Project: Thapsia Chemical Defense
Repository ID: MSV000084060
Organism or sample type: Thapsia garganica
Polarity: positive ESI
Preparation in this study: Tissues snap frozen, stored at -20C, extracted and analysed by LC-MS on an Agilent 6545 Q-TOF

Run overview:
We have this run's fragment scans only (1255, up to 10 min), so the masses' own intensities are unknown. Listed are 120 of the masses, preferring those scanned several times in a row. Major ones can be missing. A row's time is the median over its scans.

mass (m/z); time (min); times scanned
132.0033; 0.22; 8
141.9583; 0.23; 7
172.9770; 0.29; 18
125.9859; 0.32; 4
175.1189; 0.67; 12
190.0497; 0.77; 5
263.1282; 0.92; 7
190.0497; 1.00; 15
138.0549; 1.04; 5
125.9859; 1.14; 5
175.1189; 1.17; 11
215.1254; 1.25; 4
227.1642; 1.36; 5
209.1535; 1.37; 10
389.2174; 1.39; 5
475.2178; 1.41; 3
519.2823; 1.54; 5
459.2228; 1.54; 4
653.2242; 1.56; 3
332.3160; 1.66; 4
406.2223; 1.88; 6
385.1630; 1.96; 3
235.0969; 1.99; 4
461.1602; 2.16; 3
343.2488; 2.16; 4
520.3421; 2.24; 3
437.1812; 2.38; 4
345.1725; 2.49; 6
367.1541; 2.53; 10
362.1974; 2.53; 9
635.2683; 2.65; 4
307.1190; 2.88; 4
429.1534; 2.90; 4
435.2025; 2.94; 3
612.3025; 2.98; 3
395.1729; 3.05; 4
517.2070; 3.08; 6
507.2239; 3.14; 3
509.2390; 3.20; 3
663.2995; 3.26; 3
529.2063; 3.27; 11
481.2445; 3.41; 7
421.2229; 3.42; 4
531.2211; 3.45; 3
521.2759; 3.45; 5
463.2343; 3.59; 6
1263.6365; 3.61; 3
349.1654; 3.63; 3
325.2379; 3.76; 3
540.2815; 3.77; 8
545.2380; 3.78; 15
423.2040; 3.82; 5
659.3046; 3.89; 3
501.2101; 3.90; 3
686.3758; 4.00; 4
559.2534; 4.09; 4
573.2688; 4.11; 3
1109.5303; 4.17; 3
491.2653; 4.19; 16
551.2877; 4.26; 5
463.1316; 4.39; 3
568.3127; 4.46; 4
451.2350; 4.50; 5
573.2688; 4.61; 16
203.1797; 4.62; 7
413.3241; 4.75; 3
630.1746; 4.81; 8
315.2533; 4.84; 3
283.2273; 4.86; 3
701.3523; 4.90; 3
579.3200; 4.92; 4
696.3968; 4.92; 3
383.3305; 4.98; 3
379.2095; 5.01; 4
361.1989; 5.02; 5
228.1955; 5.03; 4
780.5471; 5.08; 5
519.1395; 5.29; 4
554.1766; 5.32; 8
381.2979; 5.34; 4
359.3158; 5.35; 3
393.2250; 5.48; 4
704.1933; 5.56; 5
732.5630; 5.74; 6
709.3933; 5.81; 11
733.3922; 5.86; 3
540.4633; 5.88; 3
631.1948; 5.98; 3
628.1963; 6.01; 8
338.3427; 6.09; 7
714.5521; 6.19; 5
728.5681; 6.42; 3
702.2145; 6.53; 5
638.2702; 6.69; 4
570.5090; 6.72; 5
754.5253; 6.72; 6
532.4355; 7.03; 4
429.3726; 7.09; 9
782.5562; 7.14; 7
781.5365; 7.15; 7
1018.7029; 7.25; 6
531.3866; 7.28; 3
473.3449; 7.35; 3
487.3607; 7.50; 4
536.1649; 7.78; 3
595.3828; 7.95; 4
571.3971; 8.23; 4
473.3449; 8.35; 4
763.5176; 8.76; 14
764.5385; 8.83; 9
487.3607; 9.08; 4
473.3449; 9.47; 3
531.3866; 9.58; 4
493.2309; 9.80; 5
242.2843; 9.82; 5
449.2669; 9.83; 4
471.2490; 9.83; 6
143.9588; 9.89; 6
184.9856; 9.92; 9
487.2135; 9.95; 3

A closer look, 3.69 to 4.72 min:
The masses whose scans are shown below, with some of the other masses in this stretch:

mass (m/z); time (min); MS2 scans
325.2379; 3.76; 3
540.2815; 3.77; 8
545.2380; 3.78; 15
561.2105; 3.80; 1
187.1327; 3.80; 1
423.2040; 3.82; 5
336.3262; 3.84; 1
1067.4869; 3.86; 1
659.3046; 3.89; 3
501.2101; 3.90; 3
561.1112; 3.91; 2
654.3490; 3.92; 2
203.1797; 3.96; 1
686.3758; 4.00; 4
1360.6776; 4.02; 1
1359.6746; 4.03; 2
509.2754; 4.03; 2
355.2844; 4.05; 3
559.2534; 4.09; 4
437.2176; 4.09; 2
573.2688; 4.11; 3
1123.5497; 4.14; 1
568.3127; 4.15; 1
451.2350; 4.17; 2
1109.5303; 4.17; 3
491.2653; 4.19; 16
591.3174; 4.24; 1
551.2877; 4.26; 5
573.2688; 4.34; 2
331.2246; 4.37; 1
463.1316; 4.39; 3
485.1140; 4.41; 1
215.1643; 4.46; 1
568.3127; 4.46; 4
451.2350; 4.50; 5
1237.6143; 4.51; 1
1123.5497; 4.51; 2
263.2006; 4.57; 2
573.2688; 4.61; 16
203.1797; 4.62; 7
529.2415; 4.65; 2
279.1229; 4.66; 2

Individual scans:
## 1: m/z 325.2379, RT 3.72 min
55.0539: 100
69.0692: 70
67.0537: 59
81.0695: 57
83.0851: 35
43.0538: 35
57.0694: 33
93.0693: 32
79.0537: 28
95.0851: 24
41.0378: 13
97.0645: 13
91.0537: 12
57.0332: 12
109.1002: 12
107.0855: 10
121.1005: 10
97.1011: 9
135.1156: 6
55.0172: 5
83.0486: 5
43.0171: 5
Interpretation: Composition C19H33O4+; not identified further.
Fragment ions:
  135.1156 C10H15+
  121.1005 C9H13+
  109.1002 C8H13+
  107.0855 C8H11+
  97.1011 C7H13+
  97.0645 C6H9O+
  95.0851 C7H11+
  93.0693 C7H9+
  91.0537 C7H7+
  83.0851 C6H11+
  83.0486 C5H7O+
  81.0695 C6H9+
  79.0537 C6H7+
  69.0692 C5H9+
  67.0537 C5H7+
  57.0694 C4H9+
  57.0332 C3H5O+
  55.0539 C4H7+
  55.0172 C3H3O+
  43.0538 C3H7+
  43.0171 C2H3O+
  41.0378 C3H5+

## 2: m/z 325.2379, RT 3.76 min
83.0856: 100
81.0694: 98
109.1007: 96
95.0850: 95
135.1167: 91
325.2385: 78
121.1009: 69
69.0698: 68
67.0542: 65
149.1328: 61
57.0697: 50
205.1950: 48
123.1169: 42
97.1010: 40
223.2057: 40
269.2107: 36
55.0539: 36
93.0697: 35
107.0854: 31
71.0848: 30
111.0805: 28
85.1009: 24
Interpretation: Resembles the [M+H-H2O]+ spectrum of MG 16:1 (m/z 311.2581); the precursor differs by +O -H2. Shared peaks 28, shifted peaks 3. Ion formula C19H33O4+. Suggests CH2 oxidized to a carbonyl. The scaffold is a hypothesis.
Fragment ions:
  325.2385 C19H33O4+ precursor
  149.1328 C11H17+
  135.1167 C10H15+
  123.1169 C9H15+
  121.1009 C9H13+
  111.0805 C7H11O+
  109.1007 C8H13+
  107.0854 C8H11+
  97.1010 C7H13+
  95.0850 C7H11+
  93.0697 C7H9+
  85.1009 C6H13+
  83.0856 C6H11+
  81.0694 C6H9+
  71.0848 C5H11+
  69.0698 C5H9+
  67.0542 C5H7+
  57.0697 C4H9+
  55.0539 C4H7+

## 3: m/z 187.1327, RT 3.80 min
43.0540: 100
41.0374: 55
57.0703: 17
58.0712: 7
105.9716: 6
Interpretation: Composition C10H19O3+; not identified further. Possibly formed in the source.
Fragment ions:
  57.0703 C4H9+
  43.0540 C3H7+

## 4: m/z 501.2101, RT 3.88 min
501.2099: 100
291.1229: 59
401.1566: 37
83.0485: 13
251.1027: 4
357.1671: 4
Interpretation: Likely formula C25H34O9 ([M+Na]+, ion C25H34NaO9+).
Fragment ions:
  501.2099 C25H34NaO9+ precursor
  291.1229 C16H19O5+
  251.1027 C15H16NaO2+
  83.0485 C5H7O+
Structure candidates for C25H34O9 [M+Na]+, most likely first:
  C=C1C(=O)OC2CC(CO)CCC=C(C(=O)OC)C(OC(=O)C(C)C)C(OC(=O)C(C)=CC)C12 (in silico) 0.12
  not listed 0.88

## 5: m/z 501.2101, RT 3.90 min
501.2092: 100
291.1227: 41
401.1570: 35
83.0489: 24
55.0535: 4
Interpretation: Likely formula C25H34O9 ([M+Na]+, ion C25H34NaO9+).
Fragment ions:
  501.2092 C25H34NaO9+ precursor
  291.1227 C16H19O5+
  83.0489 C5H7O+
  55.0535 C4H7+
Structure candidates for C25H34O9 [M+Na]+, most likely first:
  C=C1C(=O)OC2CC(CO)CCC=C(C(=O)OC)C(OC(=O)C(C)C)C(OC(=O)C(C)=CC)C12 (in silico) 0.12
  not listed 0.88

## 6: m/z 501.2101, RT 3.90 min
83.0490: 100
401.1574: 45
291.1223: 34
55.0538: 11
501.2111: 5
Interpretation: Likely formula C25H34O9 ([M+Na]+, ion C25H34NaO9+).
Fragment ions:
  501.2111 C25H34NaO9+ precursor
  291.1223 C16H19O5+
  83.0490 C5H7O+
  55.0538 C4H7+
Structure candidates for C25H34O9 [M+Na]+, most likely first:
  C=C1C(=O)OC2CC(CO)CCC=C(C(=O)OC)C(OC(=O)C(C)C)C(OC(=O)C(C)=CC)C12 (in silico) 0.12
  not listed 0.88

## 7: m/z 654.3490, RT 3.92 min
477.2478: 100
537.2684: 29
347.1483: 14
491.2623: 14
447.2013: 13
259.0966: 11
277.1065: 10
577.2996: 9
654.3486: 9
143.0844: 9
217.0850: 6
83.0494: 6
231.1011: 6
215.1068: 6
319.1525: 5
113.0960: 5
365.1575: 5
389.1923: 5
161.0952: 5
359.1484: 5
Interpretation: Likely formula C33H48O12 ([M+NH4]+, ion C33H52NO12+).
Fragment ions:
  654.3486 C33H52NO12+ precursor
  577.2996 C31H45O10+ (loss of C2H7NO2)
  537.2684 C28H41O10+
  491.2623 C27H39O8+
  477.2478 C26H37O8+
  447.2013 C24H31O8+
  365.1575 C19H25O7+
  359.1484 C20H23O6+
  347.1483 C19H23O6+
  319.1525 C18H23O5+
  277.1065 C15H17O5+
  259.0966 C15H15O4+
  231.1011 C14H15O3+
  217.0850 C13H13O3+
  215.1068 C14H15O2+
  161.0952 C11H13O+
  143.0844 C11H11+
  113.0960 C7H13O+
  83.0494 C5H7O+
Structure candidates for C33H48O12 [M+NH4]+, most likely first:
  CC=C(C)C(=O)OC1C(C)=C2C(C1OC(=O)CCCCCC)C(C)(OC(C)=O)CC(OC(=O)CCC)C1(O)C2OC(=O)C1(C)O (in silico) 0.13
  CC=C(C)C(=O)OC1C(C)=C2C(C1OC(=O)CCCCCCC)C(C)(OC(C)=O)CC(OC(=O)CC)C1(O)C2OC(=O)C1(C)O 0.07
  CC=C(C)C(=O)OC1C(C)=C2C(C1OC(=O)CCCCC)C(C)(OC(C)=O)CC(OC(=O)CCC)C1(O)C2OC2OCOC21C 0.04
  not listed 0.76

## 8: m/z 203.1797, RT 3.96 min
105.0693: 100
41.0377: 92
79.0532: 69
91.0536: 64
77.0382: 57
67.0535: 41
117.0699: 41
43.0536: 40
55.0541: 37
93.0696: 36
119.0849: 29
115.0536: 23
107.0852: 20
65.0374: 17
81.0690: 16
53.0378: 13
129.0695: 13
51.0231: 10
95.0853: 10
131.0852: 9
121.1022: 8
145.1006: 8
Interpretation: Composition C15H23+; not identified further.
Fragment ions:
  145.1006 C11H13+ (loss of C4H10)
  131.0852 C10H11+ (loss of C5H12)
  119.0849 C9H11+ (loss of C6H12)
  117.0699 C9H9+ (loss of C6H14)
  107.0852 C8H11+ (loss of C7H12)
  105.0693 C8H9+ (loss of C7H14)
  95.0853 C7H11+
  93.0696 C7H9+
  91.0536 C7H7+
  81.0690 C6H9+
  79.0532 C6H7+
  77.0382 C6H5+
  67.0535 C5H7+
  65.0374 C5H5+
  55.0541 C4H7+
  53.0378 C4H5+
  51.0231 C4H3+
  43.0536 C3H7+
  41.0377 C3H5+

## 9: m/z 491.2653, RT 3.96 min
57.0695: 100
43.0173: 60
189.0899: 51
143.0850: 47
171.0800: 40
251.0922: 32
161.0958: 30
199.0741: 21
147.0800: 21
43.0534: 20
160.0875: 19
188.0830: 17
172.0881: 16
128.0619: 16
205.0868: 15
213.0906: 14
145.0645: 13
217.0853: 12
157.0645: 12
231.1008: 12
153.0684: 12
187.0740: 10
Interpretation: Composition C27H39O8+; not identified further. Possibly formed in the source.
Fragment ions:
  231.1008 C14H15O3+
  217.0853 C13H13O3+
  213.0906 C14H13O2+
  199.0741 C13H11O2+
  189.0899 C12H13O2+
  188.0830 C12H12O2+•
  187.0740 C12H11O2+
  172.0881 C12H12O+•
  171.0800 C12H11O+
  161.0958 C11H13O+
  160.0875 C11H12O+•
  157.0645 C11H9O+
  147.0800 C10H11O+
  145.0645 C10H9O+
  143.0850 C11H11+
  128.0619 C10H8+•
  57.0695 C4H9+
  43.0534 C3H7+
  43.0173 C2H3O+

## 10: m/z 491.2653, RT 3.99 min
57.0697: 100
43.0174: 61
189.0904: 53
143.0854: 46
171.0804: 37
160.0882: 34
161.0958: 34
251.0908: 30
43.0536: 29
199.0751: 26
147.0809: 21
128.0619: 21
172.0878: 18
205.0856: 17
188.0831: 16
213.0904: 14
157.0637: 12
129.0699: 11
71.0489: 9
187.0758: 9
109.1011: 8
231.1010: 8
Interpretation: Composition C27H39O8+; not identified further. Possibly formed in the source.
Fragment ions:
  251.0908 C13H15O5+
  231.1010 C14H15O3+
  213.0904 C14H13O2+
  205.0856 C12H13O3+
  199.0751 C13H11O2+
  189.0904 C12H13O2+
  188.0831 C12H12O2+•
  187.0758 C12H11O2+
  172.0878 C12H12O+•
  171.0804 C12H11O+
  161.0958 C11H13O+
  160.0882 C11H12O+•
  157.0637 C11H9O+
  147.0809 C10H11O+
  143.0854 C11H11+
  129.0699 C10H9+
  128.0619 C10H8+•
  109.1011 C8H13+
  71.0489 C4H7O+
  57.0697 C4H9+
  43.0536 C3H7+
  43.0174 C2H3O+

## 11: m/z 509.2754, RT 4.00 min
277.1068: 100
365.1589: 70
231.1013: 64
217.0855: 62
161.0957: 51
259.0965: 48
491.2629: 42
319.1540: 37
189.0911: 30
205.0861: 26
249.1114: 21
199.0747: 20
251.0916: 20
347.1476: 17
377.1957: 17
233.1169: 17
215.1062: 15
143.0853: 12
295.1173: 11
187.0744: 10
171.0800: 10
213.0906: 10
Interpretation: Composition C27H41O9+; not identified further. Possibly formed in the source.
Fragment ions:
  491.2629 C27H39O8+ (loss of H2O)
  377.1957 C21H29O6+
  365.1589 C19H25O7+
  347.1476 C19H23O6+
  319.1540 C18H23O5+
  295.1173 C15H19O6+
  277.1068 C15H17O5+
  259.0965 C15H15O4+
  251.0916 C13H15O5+
  249.1114 C14H17O4+
  233.1169 C14H17O3+
  231.1013 C14H15O3+
  217.0855 C13H13O3+
  215.1062 C14H15O2+
  213.0906 C14H13O2+
  205.0861 C12H13O3+
  199.0747 C13H11O2+
  189.0911 C12H13O2+
  187.0744 C12H11O2+
  171.0800 C12H11O+
  161.0957 C11H13O+
  143.0853 C11H11+

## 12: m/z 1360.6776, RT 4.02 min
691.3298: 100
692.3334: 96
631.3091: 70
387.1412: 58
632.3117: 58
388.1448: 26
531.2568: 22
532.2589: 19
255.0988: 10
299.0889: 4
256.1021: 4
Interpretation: Tentative composition C68H104NaO26+. What was isolated is the M+1 isotope of that ion.

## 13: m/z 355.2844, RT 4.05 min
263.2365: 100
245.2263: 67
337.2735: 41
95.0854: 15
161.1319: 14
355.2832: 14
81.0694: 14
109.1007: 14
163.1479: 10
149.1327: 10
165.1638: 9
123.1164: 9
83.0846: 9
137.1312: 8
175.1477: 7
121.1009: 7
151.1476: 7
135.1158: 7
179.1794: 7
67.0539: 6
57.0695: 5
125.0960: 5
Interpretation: C21H38O4, seen as [M+H]+: MG 18:2.
Fragment ions:
  355.2832 C21H39O4+ precursor
  337.2735 C21H37O3+ (loss of H2O)
  263.2365 C18H31O+ (loss of C3H8O3)
  245.2263 C18H29+
  179.1794 C13H23+
  175.1477 C13H19+
  165.1638 C12H21+
  163.1479 C12H19+
  161.1319 C12H17+
  151.1476 C11H19+
  149.1327 C11H17+
  137.1312 C10H17+
  135.1158 C10H15+
  123.1164 C9H15+
  121.1009 C9H13+
  109.1007 C8H13+
  95.0854 C7H11+
  83.0846 C6H11+
  81.0694 C6H9+

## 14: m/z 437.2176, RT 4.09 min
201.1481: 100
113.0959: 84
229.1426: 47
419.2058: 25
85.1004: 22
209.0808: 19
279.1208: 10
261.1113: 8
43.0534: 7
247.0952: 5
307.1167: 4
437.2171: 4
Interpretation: Level 4: C23H32O8 | [M+H]+.
Fragment ions:
  437.2171 C23H33O8+ precursor
  419.2058 C23H31O7+ (loss of H2O)
  307.1167 C16H19O6+
  279.1208 C15H19O5+
  261.1113 C15H17O4+
  247.0952 C14H15O4+
  229.1426 C12H21O4+
  209.0808 C11H13O4+
  201.1481 C11H21O3+
  113.0959 C7H13O+
  85.1004 C6H13+
  43.0534 C3H7+

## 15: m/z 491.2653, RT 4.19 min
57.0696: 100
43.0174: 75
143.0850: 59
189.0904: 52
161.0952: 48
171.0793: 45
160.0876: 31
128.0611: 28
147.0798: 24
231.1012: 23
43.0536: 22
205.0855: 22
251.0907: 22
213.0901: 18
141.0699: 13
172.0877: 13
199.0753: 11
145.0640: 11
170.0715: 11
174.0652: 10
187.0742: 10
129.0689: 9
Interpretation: Composition C27H39O8+; not identified further.
Fragment ions:
  251.0907 C13H15O5+
  231.1012 C14H15O3+
  213.0901 C14H13O2+
  205.0855 C12H13O3+
  199.0753 C13H11O2+
  189.0904 C12H13O2+
  187.0742 C12H11O2+
  172.0877 C12H12O+•
  171.0793 C12H11O+
  170.0715 C12H10O+•
  161.0952 C11H13O+
  160.0876 C11H12O+•
  147.0798 C10H11O+
  145.0640 C10H9O+
  143.0850 C11H11+
  141.0699 C11H9+
  129.0689 C10H9+
  128.0611 C10H8+•
  57.0696 C4H9+
  43.0536 C3H7+
  43.0174 C2H3O+

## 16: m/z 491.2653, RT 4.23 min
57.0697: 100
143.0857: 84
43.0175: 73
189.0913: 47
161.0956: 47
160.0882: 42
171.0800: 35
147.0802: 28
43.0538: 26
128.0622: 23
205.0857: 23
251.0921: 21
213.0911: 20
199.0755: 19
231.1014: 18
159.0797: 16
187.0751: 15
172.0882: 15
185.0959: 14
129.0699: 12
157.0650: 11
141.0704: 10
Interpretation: Composition C27H39O8+; not identified further.
Fragment ions:
  251.0921 C13H15O5+
  231.1014 C14H15O3+
  213.0911 C14H13O2+
  205.0857 C12H13O3+
  199.0755 C13H11O2+
  189.0913 C12H13O2+
  187.0751 C12H11O2+
  185.0959 C13H13O+
  172.0882 C12H12O+•
  171.0800 C12H11O+
  161.0956 C11H13O+
  160.0882 C11H12O+•
  159.0797 C11H11O+
  157.0650 C11H9O+
  147.0802 C10H11O+
  143.0857 C11H11+
  141.0704 C11H9+
  129.0699 C10H9+
  128.0622 C10H8+•
  57.0697 C4H9+
  43.0538 C3H7+
  43.0175 C2H3O+

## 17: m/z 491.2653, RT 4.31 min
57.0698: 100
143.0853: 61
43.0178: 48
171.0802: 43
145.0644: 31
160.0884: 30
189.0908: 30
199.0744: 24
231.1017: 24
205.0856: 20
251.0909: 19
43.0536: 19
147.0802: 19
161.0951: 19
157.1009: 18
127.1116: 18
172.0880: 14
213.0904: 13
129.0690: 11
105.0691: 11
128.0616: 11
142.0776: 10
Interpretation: Composition C27H39O8+; not identified further.
Fragment ions:
  251.0909 C13H15O5+
  231.1017 C14H15O3+
  213.0904 C14H13O2+
  205.0856 C12H13O3+
  199.0744 C13H11O2+
  189.0908 C12H13O2+
  172.0880 C12H12O+•
  171.0802 C12H11O+
  161.0951 C11H13O+
  160.0884 C11H12O+•
  157.1009 C12H13+
  147.0802 C10H11O+
  145.0644 C10H9O+
  143.0853 C11H11+
  142.0776 C11H10+•
  129.0690 C10H9+
  128.0616 C10H8+•
  127.1116 C8H15O+
  105.0691 C8H9+
  57.0698 C4H9+
  43.0536 C3H7+
  43.0178 C2H3O+

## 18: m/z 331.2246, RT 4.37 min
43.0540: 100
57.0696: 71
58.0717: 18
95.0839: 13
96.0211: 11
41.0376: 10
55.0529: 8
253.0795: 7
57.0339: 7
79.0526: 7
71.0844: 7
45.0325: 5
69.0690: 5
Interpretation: Likely formula C19H32O3 ([M+Na]+, ion C19H32NaO3+). This ion alone may not settle the call.
Fragment ions:
  96.0211 C5H4O2+•
  71.0844 C5H11+
  69.0690 C5H9+
  57.0696 C4H9+
  57.0339 C3H5O+
  45.0325 C2H5O+
  43.0540 C3H7+
  41.0376 C3H5+

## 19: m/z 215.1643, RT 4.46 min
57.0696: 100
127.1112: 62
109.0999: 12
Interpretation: Composition C12H23O3+; not identified further.
Fragment ions:
  127.1112 C8H15O+ (loss of C4H8O2)
  109.0999 C8H13+
  57.0696 C4H9+

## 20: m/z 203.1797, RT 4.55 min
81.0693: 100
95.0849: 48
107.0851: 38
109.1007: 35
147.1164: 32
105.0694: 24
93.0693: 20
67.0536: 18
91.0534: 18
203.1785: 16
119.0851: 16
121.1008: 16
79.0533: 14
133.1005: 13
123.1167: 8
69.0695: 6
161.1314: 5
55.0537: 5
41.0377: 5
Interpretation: Composition C15H23+; not identified further.
Fragment ions:
  203.1785 C15H23+ precursor
  161.1314 C12H17+ (loss of C3H6)
  147.1164 C11H15+ (loss of C4H8)
  133.1005 C10H13+ (loss of C5H10)
  123.1167 C9H15+ (loss of C6H8)
  121.1008 C9H13+ (loss of C6H10)
  119.0851 C9H11+ (loss of C6H12)
  109.1007 C8H13+ (loss of C7H10)
  107.0851 C8H11+ (loss of C7H12)
  105.0694 C8H9+ (loss of C7H14)
  95.0849 C7H11+
  93.0693 C7H9+
  91.0534 C7H7+
  81.0693 C6H9+
  79.0533 C6H7+
  69.0695 C5H9+
  67.0536 C5H7+
  55.0537 C4H7+
  41.0377 C3H5+

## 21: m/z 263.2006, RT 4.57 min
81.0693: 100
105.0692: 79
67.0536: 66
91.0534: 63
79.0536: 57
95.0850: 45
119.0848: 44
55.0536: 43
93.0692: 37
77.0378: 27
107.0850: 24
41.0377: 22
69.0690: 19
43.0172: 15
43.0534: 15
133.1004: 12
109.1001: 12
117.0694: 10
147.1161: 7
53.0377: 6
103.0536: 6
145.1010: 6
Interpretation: Composition C17H27O2+; not identified further.
Fragment ions:
  147.1161 C11H15+
  145.1010 C11H13+
  133.1004 C10H13+
  119.0848 C9H11+
  117.0694 C9H9+
  109.1001 C8H13+
  107.0850 C8H11+
  105.0692 C8H9+
  103.0536 C8H7+
  95.0850 C7H11+
  93.0692 C7H9+
  91.0534 C7H7+
  81.0693 C6H9+
  79.0536 C6H7+
  77.0378 C6H5+
  69.0690 C5H9+
  67.0536 C5H7+
  55.0536 C4H7+
  53.0377 C4H5+
  43.0534 C3H7+
  43.0172 C2H3O+
  41.0377 C3H5+

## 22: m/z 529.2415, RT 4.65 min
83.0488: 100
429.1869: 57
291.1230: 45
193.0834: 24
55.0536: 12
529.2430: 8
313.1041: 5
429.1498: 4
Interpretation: Likely formula C27H38O9 ([M+Na]+, ion C27H38NaO9+).
Fragment ions:
  529.2430 C27H38NaO9+ precursor
  429.1869 C22H30NaO7+
  429.1498 C21H26NaO8+
  313.1041 C16H18NaO5+
  291.1230 C16H19O5+
  193.0834 C9H14NaO3+
  83.0488 C5H7O+
  55.0536 C4H7+

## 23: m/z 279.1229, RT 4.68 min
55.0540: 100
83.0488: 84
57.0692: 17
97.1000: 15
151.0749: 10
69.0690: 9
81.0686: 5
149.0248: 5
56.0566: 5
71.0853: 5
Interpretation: Likely formula C15H18O5 ([M+H]+, ion C15H19O5+).
Fragment ions:
  151.0749 C9H11O2+
  97.1000 C7H13+
  83.0488 C5H7O+
  71.0853 C5H11+
  69.0690 C5H9+
  57.0692 C4H9+
  55.0540 C4H7+

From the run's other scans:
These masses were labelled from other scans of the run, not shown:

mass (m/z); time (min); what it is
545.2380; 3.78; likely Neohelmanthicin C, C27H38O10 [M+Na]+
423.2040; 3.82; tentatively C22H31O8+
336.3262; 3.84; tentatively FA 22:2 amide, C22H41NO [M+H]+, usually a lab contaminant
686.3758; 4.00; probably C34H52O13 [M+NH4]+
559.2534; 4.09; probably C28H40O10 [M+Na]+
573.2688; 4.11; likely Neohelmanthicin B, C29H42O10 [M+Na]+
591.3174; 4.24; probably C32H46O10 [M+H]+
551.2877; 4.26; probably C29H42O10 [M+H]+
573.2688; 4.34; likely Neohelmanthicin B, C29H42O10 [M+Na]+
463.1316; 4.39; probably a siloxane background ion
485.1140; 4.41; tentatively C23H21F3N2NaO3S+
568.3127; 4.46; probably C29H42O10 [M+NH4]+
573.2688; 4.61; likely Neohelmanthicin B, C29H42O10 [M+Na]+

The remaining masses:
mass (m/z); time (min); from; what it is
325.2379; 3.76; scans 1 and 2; C19H33O4+
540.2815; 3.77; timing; probably [M+NH4]+ of the molecule that gives 545.2380 (likely Neohelmanthicin C)
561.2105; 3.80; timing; probably [M+K]+ of the molecule that gives 545.2380 (likely Neohelmanthicin C)
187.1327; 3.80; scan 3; C10H19O3+
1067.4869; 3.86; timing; probably [2M+Na]+ of the molecule that gives 545.2380 (likely Neohelmanthicin C)
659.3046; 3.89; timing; probably [M+Na]+ of the molecule that gives 654.3490 (C33H48O12)
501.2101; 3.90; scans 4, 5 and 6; probably C25H34O9 [M+Na]+
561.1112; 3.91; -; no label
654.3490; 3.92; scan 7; probably C33H48O12 [M+NH4]+
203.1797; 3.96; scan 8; C15H23+
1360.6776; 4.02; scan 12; perhaps an isotope peak of C68H104NaO26+
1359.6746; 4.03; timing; probably [2M+Na]+ of the molecule that gives 686.3758 (C34H52O13)
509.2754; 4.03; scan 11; C27H41O9+
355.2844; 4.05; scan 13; putatively MG 18:2, C21H38O4 [M+H]+
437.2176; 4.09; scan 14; probably C23H32O8 [M+H]+
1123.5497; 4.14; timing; probably [2M+Na]+ of the molecule that gives 573.2688 (likely Neohelmanthicin B)
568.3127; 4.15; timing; probably [M+NH4]+ of the molecule that gives 573.2688 (likely Neohelmanthicin B)
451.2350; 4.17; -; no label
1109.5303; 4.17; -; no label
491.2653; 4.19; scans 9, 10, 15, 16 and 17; C27H39O8+
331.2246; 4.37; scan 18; probably C19H32O3 [M+Na]+
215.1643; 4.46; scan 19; C12H23O3+
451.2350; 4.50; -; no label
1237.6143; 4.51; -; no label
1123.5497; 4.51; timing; probably [2M+Na]+ of the molecule that gives 568.3127 (C29H42O10)
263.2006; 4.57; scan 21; C17H27O2+
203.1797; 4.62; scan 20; C15H23+
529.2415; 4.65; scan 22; probably C27H38O9 [M+Na]+
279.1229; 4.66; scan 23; probably C15H18O5 [M+H]+

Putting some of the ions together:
- At 3.78 min, 4 masses probably come from one molecule, likely Neohelmanthicin C (C27H38O10): 545.2380 [M+Na]+, 540.2815 [M+NH4]+, 561.2105 [M+K]+ and 1067.4869 [2M+Na]+.
- At 3.92 min, 2 masses probably come from one molecule, C33H48O12: 654.3490 [M+NH4]+ and 659.3046 [M+Na]+.
- At 4.00 min, 2 masses probably come from one molecule, C34H52O13: 686.3758 [M+NH4]+ and 1359.6746 [2M+Na]+.
- At 4.11 min, 3 masses probably come from one molecule, likely Neohelmanthicin B (C29H42O10): 573.2688 [M+Na]+, 568.3127 [M+NH4]+ and 1123.5497 [2M+Na]+.
- At 4.46 min, 2 masses probably come from one molecule, C29H42O10: 568.3127 [M+NH4]+ and 1123.5497 [2M+Na]+.